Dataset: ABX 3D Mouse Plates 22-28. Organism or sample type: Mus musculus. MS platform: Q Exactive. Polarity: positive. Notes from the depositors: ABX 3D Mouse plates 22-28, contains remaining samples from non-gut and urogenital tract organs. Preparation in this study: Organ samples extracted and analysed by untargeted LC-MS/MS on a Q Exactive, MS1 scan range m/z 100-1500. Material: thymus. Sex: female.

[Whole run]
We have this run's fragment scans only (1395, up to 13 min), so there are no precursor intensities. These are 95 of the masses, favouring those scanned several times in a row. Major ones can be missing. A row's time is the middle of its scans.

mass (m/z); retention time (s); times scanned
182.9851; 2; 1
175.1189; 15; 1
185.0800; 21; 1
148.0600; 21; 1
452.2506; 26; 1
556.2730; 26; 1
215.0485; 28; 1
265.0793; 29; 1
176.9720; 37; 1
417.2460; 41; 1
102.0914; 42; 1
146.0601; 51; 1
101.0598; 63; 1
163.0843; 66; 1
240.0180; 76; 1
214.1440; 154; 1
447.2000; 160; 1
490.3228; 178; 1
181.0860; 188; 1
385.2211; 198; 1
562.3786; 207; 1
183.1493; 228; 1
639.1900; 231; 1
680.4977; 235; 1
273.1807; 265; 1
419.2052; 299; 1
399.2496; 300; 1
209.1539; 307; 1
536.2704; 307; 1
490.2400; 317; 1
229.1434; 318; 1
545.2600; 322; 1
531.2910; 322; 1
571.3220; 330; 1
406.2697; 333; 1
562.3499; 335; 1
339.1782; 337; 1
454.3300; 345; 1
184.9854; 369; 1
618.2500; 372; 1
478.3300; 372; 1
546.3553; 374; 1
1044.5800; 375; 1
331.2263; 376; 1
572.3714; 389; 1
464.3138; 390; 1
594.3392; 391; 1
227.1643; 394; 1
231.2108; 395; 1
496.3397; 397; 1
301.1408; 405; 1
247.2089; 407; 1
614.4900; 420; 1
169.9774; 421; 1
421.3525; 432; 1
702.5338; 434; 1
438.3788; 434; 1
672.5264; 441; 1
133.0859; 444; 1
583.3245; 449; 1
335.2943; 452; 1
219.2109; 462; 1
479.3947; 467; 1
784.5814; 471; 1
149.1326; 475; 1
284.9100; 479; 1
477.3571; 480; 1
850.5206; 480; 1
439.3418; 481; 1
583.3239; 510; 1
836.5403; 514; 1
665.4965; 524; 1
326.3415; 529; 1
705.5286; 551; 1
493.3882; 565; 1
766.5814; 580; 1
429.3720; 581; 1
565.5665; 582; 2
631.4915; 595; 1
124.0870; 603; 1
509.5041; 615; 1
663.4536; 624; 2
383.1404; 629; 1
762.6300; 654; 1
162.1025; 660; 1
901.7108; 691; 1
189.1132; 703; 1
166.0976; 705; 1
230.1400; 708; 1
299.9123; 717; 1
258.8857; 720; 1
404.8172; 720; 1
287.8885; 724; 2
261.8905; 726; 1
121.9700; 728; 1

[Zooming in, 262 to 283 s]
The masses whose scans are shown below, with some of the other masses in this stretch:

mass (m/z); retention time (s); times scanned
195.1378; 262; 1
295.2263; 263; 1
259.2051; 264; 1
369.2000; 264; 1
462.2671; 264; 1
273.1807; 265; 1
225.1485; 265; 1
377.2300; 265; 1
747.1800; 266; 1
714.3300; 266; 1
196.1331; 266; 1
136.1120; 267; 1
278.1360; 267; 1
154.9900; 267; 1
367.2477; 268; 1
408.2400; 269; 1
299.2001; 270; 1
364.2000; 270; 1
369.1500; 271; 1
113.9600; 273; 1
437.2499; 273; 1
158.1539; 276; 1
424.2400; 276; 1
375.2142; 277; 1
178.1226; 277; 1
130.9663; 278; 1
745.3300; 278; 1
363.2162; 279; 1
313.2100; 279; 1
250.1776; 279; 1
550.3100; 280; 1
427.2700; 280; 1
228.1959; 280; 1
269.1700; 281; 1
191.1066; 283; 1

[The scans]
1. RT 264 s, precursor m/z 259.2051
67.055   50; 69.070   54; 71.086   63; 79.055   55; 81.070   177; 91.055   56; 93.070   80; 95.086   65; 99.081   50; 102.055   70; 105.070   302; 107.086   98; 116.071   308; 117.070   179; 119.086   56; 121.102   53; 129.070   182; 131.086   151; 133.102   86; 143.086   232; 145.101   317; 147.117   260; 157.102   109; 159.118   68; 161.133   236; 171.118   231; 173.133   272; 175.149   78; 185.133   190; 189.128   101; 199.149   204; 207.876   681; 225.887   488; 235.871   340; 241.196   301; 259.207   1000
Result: Composition C18H27O+; not identified further. Estimated probability 1.00.
Assigned peaks: m/z 259.207 C18H27O+ precursor | m/z 241.196 C18H25+ loss of H2O | m/z 199.149 C15H19+ loss of C3H8O | m/z 189.128 C13H17O+ loss of C5H10 | m/z 185.133 C14H17+ loss of C4H10O | m/z 175.149 C13H19+ loss of C5H8O | m/z 173.133 C13H17+ loss of C5H10O | m/z 171.118 C13H15+ loss of C5H12O | m/z 161.133 C12H17+ loss of C6H10O | m/z 159.118 C12H15+ loss of C6H12O | m/z 157.102 C12H13+ loss of C6H14O | m/z 147.117 C11H15+ loss of C7H12O | m/z 145.101 C11H13+ loss of C7H14O | m/z 143.086 C11H11+ loss of C7H16O | m/z 133.102 C10H13+ loss of C8H14O | m/z 131.086 C10H11+ loss of C8H16O | m/z 129.070 C10H9+ loss of C8H18O | m/z 121.102 C9H13+ loss of C9H14O | m/z 119.086 C9H11+ loss of C9H16O | m/z 117.070 C9H9+ loss of C9H18O | m/z 107.086 C8H11+ loss of C10H16O | m/z 105.070 C8H9+ loss of C10H18O | m/z 99.081 C6H11O+ loss of C12H16 | m/z 95.086 C7H11+ loss of C11H16O | m/z 93.070 C7H9+ loss of C11H18O | m/z 91.055 C7H7+ loss of C11H20O | m/z 81.070 C6H9+ loss of C12H18O | m/z 79.055 C6H7+ loss of C12H20O | m/z 71.086 C5H11+ loss of C13H16O | m/z 69.070 C5H9+ loss of C13H18O | m/z 67.055 C5H7+ loss of C13H20O

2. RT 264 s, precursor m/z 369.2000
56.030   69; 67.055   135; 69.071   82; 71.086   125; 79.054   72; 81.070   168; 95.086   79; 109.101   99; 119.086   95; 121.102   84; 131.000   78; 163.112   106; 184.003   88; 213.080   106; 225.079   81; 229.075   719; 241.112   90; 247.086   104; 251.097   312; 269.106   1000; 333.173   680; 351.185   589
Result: Fragments with one fitting formula: 163.112 C11H15O+, 121.102 C9H13+, 119.086 C9H11+, 109.101 C8H13+, 95.086 C7H11+, 81.070 C6H9+, 79.054 C6H7+, 71.086 C5H11+, 69.071 C5H9+, 67.055 C5H7+. Formula: undetermined. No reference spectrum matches.

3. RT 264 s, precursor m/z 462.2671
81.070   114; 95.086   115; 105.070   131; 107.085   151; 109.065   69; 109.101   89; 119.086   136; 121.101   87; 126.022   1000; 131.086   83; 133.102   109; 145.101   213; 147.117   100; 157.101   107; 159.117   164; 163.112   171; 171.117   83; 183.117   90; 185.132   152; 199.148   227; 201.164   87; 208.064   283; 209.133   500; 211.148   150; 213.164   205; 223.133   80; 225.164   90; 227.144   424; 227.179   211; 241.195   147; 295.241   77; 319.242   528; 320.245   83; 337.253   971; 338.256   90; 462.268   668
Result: Ion formula probably C26H40NO4S+. Estimated probability 0.64.
Assigned peaks: m/z 462.268 C26H40NO4S+ precursor | m/z 337.253 C24H33O+ loss of C2H7NO3S | m/z 319.242 C24H31+ | m/z 241.195 C18H25+ | m/z 227.144 C16H19O+ | m/z 225.164 C17H21+ | m/z 223.133 C13H19O3+ | m/z 213.164 C16H21+ | m/z 211.148 C16H19+ | m/z 209.133 C16H17+ | m/z 208.064 C7H14NO4S+ | m/z 201.164 C15H21+ | m/z 199.148 C15H19+ | m/z 185.132 C14H17+ | m/z 183.117 C14H15+ | m/z 171.117 C13H15+ | m/z 163.112 C11H15O+ | m/z 159.117 C12H15+ | m/z 157.101 C12H13+ | m/z 147.117 C11H15+ | m/z 145.101 C11H13+ | m/z 133.102 C10H13+ | m/z 131.086 C10H11+ | m/z 126.022 C2H8NO3S+ | m/z 121.101 C9H13+ | m/z 119.086 C9H11+ | m/z 109.101 C8H13+ | m/z 109.065 C7H9O+ | m/z 107.085 C8H11+ | m/z 105.070 C8H9+ | m/z 95.086 C7H11+ | m/z 81.070 C6H9+

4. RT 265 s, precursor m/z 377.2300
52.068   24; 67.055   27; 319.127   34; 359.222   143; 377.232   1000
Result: Composition C20H34NaO5+; not identified further. This scan alone may not settle the call.

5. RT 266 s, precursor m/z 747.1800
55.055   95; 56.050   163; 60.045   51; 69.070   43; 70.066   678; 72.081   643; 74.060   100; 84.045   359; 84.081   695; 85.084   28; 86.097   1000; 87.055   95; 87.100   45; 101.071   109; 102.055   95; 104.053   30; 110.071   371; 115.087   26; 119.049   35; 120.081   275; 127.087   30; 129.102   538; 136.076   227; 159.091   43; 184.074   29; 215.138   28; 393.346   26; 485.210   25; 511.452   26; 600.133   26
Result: Fragments with one fitting formula: 136.076 C8H10NO+, 129.102 C6H13N2O+, 120.081 C8H10N+, 110.071 C5H8N3+, 102.055 C4H8NO2+, 101.071 C4H9N2O+, 87.055 C3H7N2O+, 86.097 C5H12N+, 84.081 C5H10N+, 84.045 C4H6NO+, 74.060 C3H8NO+, 72.081 C4H10N+, 70.066 C4H8N+, 60.045 C2H6NO+, 56.050 C3H6N+, 55.055 C4H7+. Formula: undetermined. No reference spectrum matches.

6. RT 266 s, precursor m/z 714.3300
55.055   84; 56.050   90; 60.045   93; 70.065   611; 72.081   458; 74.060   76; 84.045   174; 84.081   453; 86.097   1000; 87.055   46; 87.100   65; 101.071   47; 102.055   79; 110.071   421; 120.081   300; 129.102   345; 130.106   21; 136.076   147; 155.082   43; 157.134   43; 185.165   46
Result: Fragments with one fitting formula: 136.076 C8H10NO+, 129.102 C6H13N2O+, 120.081 C8H10N+, 110.071 C5H8N3+, 102.055 C4H8NO2+, 86.097 C5H12N+, 84.081 C5H10N+, 84.045 C4H6NO+, 74.060 C3H8NO+, 72.081 C4H10N+, 70.065 C4H8N+, 60.045 C2H6NO+, 56.050 C3H6N+, 55.055 C4H7+. Tentative formulas, best first: C29H52N3O17+ 0.09. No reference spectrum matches.

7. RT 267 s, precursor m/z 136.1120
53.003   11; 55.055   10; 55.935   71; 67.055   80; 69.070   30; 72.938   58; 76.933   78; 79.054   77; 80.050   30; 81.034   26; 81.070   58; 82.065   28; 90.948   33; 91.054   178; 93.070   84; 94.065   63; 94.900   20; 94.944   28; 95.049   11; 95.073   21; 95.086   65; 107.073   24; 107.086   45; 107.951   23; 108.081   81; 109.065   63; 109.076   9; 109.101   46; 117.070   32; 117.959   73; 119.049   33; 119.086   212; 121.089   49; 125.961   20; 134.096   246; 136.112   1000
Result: Composition C9H14N+; not identified further. Estimated probability 0.99.
Assigned peaks: m/z 136.112 C9H14N+ precursor | m/z 119.086 C9H11+ loss of NH3 | m/z 109.101 C8H13+ loss of HCN | m/z 108.081 C7H10N+ loss of C2H4 | m/z 107.086 C8H11+ loss of CH3N | m/z 95.086 C7H11+ loss of C2H3N | m/z 94.065 C6H8N+ loss of C3H6 | m/z 93.070 C7H9+ loss of C2H5N | m/z 91.054 C7H7+ loss of C2H7N | m/z 82.065 C5H8N+ loss of C4H6 | m/z 81.070 C6H9+ loss of C3H5N | m/z 80.050 C5H6N+ loss of C4H8 | m/z 79.054 C6H7+ loss of C3H7N | m/z 69.070 C5H9+ loss of C4H5N | m/z 67.055 C5H7+ loss of C4H7N | m/z 55.055 C4H7+ loss of C5H7N

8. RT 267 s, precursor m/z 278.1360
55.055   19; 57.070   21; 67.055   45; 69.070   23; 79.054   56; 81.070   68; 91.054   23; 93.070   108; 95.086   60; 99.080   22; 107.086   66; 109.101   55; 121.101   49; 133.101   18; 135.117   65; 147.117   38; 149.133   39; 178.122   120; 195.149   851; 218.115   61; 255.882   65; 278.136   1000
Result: Ion formula probably C13H21NNaO4+. This scan alone may not settle the call.

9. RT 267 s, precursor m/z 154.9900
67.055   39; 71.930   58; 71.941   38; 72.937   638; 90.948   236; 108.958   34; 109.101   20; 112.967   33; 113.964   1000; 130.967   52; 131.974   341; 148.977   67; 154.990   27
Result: Reads as inorganic or metal-containing ion. Estimated probability 0.80.

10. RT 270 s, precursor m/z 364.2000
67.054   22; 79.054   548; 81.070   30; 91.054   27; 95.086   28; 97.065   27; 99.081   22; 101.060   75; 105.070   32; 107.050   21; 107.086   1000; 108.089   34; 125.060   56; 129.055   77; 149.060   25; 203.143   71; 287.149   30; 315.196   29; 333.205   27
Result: Fragments with one fitting formula: 129.055 C6H9O3+, 125.060 C7H9O2+, 107.086 C8H11+, 101.060 C5H9O2+, 79.054 C6H7+. Formula: undetermined. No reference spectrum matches.

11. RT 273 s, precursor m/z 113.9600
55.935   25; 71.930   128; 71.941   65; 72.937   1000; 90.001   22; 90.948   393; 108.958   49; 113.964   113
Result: Reads as inorganic or metal-containing ion. Estimated probability 0.80.

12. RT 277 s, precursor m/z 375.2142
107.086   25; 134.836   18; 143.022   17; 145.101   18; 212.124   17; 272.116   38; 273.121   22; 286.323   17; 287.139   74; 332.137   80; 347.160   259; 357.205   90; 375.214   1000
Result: Composition C20H32NaO5+; not identified further.

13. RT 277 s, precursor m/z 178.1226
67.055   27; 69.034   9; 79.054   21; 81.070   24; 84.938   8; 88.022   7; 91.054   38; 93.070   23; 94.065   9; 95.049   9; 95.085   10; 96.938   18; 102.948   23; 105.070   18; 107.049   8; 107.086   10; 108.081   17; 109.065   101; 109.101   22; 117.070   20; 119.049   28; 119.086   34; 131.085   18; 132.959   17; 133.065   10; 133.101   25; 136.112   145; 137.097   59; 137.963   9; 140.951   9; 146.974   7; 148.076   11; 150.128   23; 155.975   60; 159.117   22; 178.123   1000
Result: Ion formula probably C11H16NO+. Estimated probability 0.69.
Assigned peaks: m/z 178.123 C11H16NO+ precursor | m/z 150.128 C10H16N+ loss of CO | m/z 148.076 C9H10NO+ loss of C2H6 | m/z 137.097 C9H13O+ loss of C2H3N | m/z 136.112 C9H14N+ loss of C2H2O | m/z 133.101 C10H13+ loss of CH3NO | m/z 133.065 C9H9O+ loss of C2H7N | m/z 131.085 C10H11+ loss of CH5NO | m/z 119.086 C9H11+ loss of C2H5NO | m/z 119.049 C8H7O+ loss of C3H9N | m/z 117.070 C9H9+ loss of C2H7NO | m/z 109.101 C8H13+ loss of C3H3NO | m/z 109.065 C7H9O+ loss of C4H7N | m/z 108.081 C7H10N+ loss of C4H6O | m/z 107.086 C8H11+ loss of C3H5NO | m/z 107.049 C7H7O+ loss of C4H9N | m/z 105.070 C8H9+ loss of C3H7NO | m/z 95.085 C7H11+ loss of C4H5NO | m/z 95.049 C6H7O+ loss of C5H9N | m/z 94.065 C6H8N+ loss of C5H8O | m/z 93.070 C7H9+ loss of C4H7NO | m/z 91.054 C7H7+ loss of C4H9NO | m/z 81.070 C6H9+ loss of C5H7NO | m/z 79.054 C6H7+ loss of C5H9NO | m/z 69.034 C4H5O+ loss of C7H11N | m/z 67.055 C5H7+ loss of C6H9NO

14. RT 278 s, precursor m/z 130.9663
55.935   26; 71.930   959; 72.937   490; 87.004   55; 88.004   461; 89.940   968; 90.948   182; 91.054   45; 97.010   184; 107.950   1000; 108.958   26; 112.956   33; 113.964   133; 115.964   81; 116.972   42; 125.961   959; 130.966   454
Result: Reads as inorganic or metal-containing ion. Estimated probability 0.80.

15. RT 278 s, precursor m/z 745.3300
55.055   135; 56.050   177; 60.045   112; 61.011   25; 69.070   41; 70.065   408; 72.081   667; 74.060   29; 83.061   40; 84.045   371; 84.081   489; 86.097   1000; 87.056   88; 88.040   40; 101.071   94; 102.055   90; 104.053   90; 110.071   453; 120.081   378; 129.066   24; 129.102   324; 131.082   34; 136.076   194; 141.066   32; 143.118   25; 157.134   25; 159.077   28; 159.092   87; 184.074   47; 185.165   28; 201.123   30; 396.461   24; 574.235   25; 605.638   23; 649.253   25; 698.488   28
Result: Fragments with one fitting formula: 159.092 C10H11N2+, 136.076 C8H10NO+, 129.102 C6H13N2O+, 120.081 C8H10N+, 110.071 C5H8N3+, 102.055 C4H8NO2+, 101.071 C4H9N2O+, 87.056 C3H7N2O+, 86.097 C5H12N+, 84.081 C5H10N+, 84.045 C4H6NO+, 72.081 C4H10N+, 70.065 C4H8N+, 60.045 C2H6NO+, 56.050 C3H6N+, 55.055 C4H7+. Formula: undetermined. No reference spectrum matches.

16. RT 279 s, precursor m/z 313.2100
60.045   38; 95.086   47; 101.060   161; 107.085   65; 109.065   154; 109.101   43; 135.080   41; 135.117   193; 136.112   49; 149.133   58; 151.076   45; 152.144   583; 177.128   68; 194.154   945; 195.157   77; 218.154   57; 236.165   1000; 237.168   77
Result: Fragments with one fitting formula: 109.065 C7H9O+, 107.085 C8H11+, 101.060 C5H9O2+. Formula: undetermined. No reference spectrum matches.

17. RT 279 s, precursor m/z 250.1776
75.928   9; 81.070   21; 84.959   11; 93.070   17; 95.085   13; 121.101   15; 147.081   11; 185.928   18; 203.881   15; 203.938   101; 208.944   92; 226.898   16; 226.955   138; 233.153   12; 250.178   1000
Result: Composition C13H25NNaO2+; not identified further. This ion alone may not settle the call.

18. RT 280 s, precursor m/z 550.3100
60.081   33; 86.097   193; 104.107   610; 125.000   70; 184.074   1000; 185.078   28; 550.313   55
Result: Fragments with one fitting formula: 104.107 C5H14NO+, 86.097 C5H12N+. Formula: undetermined. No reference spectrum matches.

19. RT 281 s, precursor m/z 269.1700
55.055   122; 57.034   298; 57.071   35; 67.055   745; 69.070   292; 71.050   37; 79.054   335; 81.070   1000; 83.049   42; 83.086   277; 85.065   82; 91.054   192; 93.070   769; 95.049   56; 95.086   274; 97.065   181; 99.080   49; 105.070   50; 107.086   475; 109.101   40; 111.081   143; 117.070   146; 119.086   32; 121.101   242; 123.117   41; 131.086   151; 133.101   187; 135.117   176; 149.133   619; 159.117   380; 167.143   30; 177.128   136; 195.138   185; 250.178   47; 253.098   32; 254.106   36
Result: Fragments with one fitting formula: 149.133 C11H17+, 135.117 C10H15+, 133.101 C10H13+, 121.101 C9H13+, 111.081 C7H11O+, 107.086 C8H11+, 105.070 C8H9+, 97.065 C6H9O+, 95.086 C7H11+, 95.049 C6H7O+, 93.070 C7H9+, 91.054 C7H7+, 85.065 C5H9O+, 83.086 C6H11+, 81.070 C6H9+, 79.054 C6H7+, 69.070 C5H9+, 67.055 C5H7+, 57.034 C3H5O+, 55.055 C4H7+. Formula: undetermined. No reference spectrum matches.

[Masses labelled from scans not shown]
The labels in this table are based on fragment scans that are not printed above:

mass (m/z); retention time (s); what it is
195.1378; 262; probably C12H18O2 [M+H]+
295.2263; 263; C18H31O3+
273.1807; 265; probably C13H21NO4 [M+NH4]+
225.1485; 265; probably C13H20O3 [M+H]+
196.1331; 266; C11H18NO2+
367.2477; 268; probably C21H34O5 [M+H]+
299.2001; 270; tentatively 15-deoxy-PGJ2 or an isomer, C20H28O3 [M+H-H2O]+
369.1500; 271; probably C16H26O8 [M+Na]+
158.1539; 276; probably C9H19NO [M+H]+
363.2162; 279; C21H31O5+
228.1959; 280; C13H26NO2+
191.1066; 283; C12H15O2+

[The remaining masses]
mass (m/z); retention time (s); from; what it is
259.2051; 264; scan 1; C18H27O+
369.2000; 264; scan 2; unknown
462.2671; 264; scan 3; tentatively C26H40NO4S+
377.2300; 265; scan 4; probably C20H34NaO5+
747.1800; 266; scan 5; unknown
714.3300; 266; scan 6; unknown
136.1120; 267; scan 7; C9H14N+
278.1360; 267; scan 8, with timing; probably [M+Na]+ of the molecule that gives 273.1807 (C13H21NO4)
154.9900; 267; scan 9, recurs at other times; probably an inorganic or metal-containing ion (perhaps background, or a peak's tail)
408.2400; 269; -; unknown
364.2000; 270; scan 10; unknown
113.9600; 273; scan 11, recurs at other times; probably an inorganic or metal-containing ion (perhaps background, or a peak's tail)
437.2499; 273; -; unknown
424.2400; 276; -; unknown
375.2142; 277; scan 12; probably C20H32NaO5+
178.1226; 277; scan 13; tentatively C11H16NO+
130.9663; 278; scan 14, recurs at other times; probably an inorganic or metal-containing ion (perhaps background, or a peak's tail)
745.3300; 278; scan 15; unknown
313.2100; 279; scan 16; unknown
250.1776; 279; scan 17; probably C13H25NNaO2+
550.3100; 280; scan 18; unknown
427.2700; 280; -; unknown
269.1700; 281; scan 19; unknown

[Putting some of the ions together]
- At 265 s, 2 masses probably come from one molecule, C13H21NO4: 273.1807 [M+NH4]+ and 278.1360 [M+Na]+.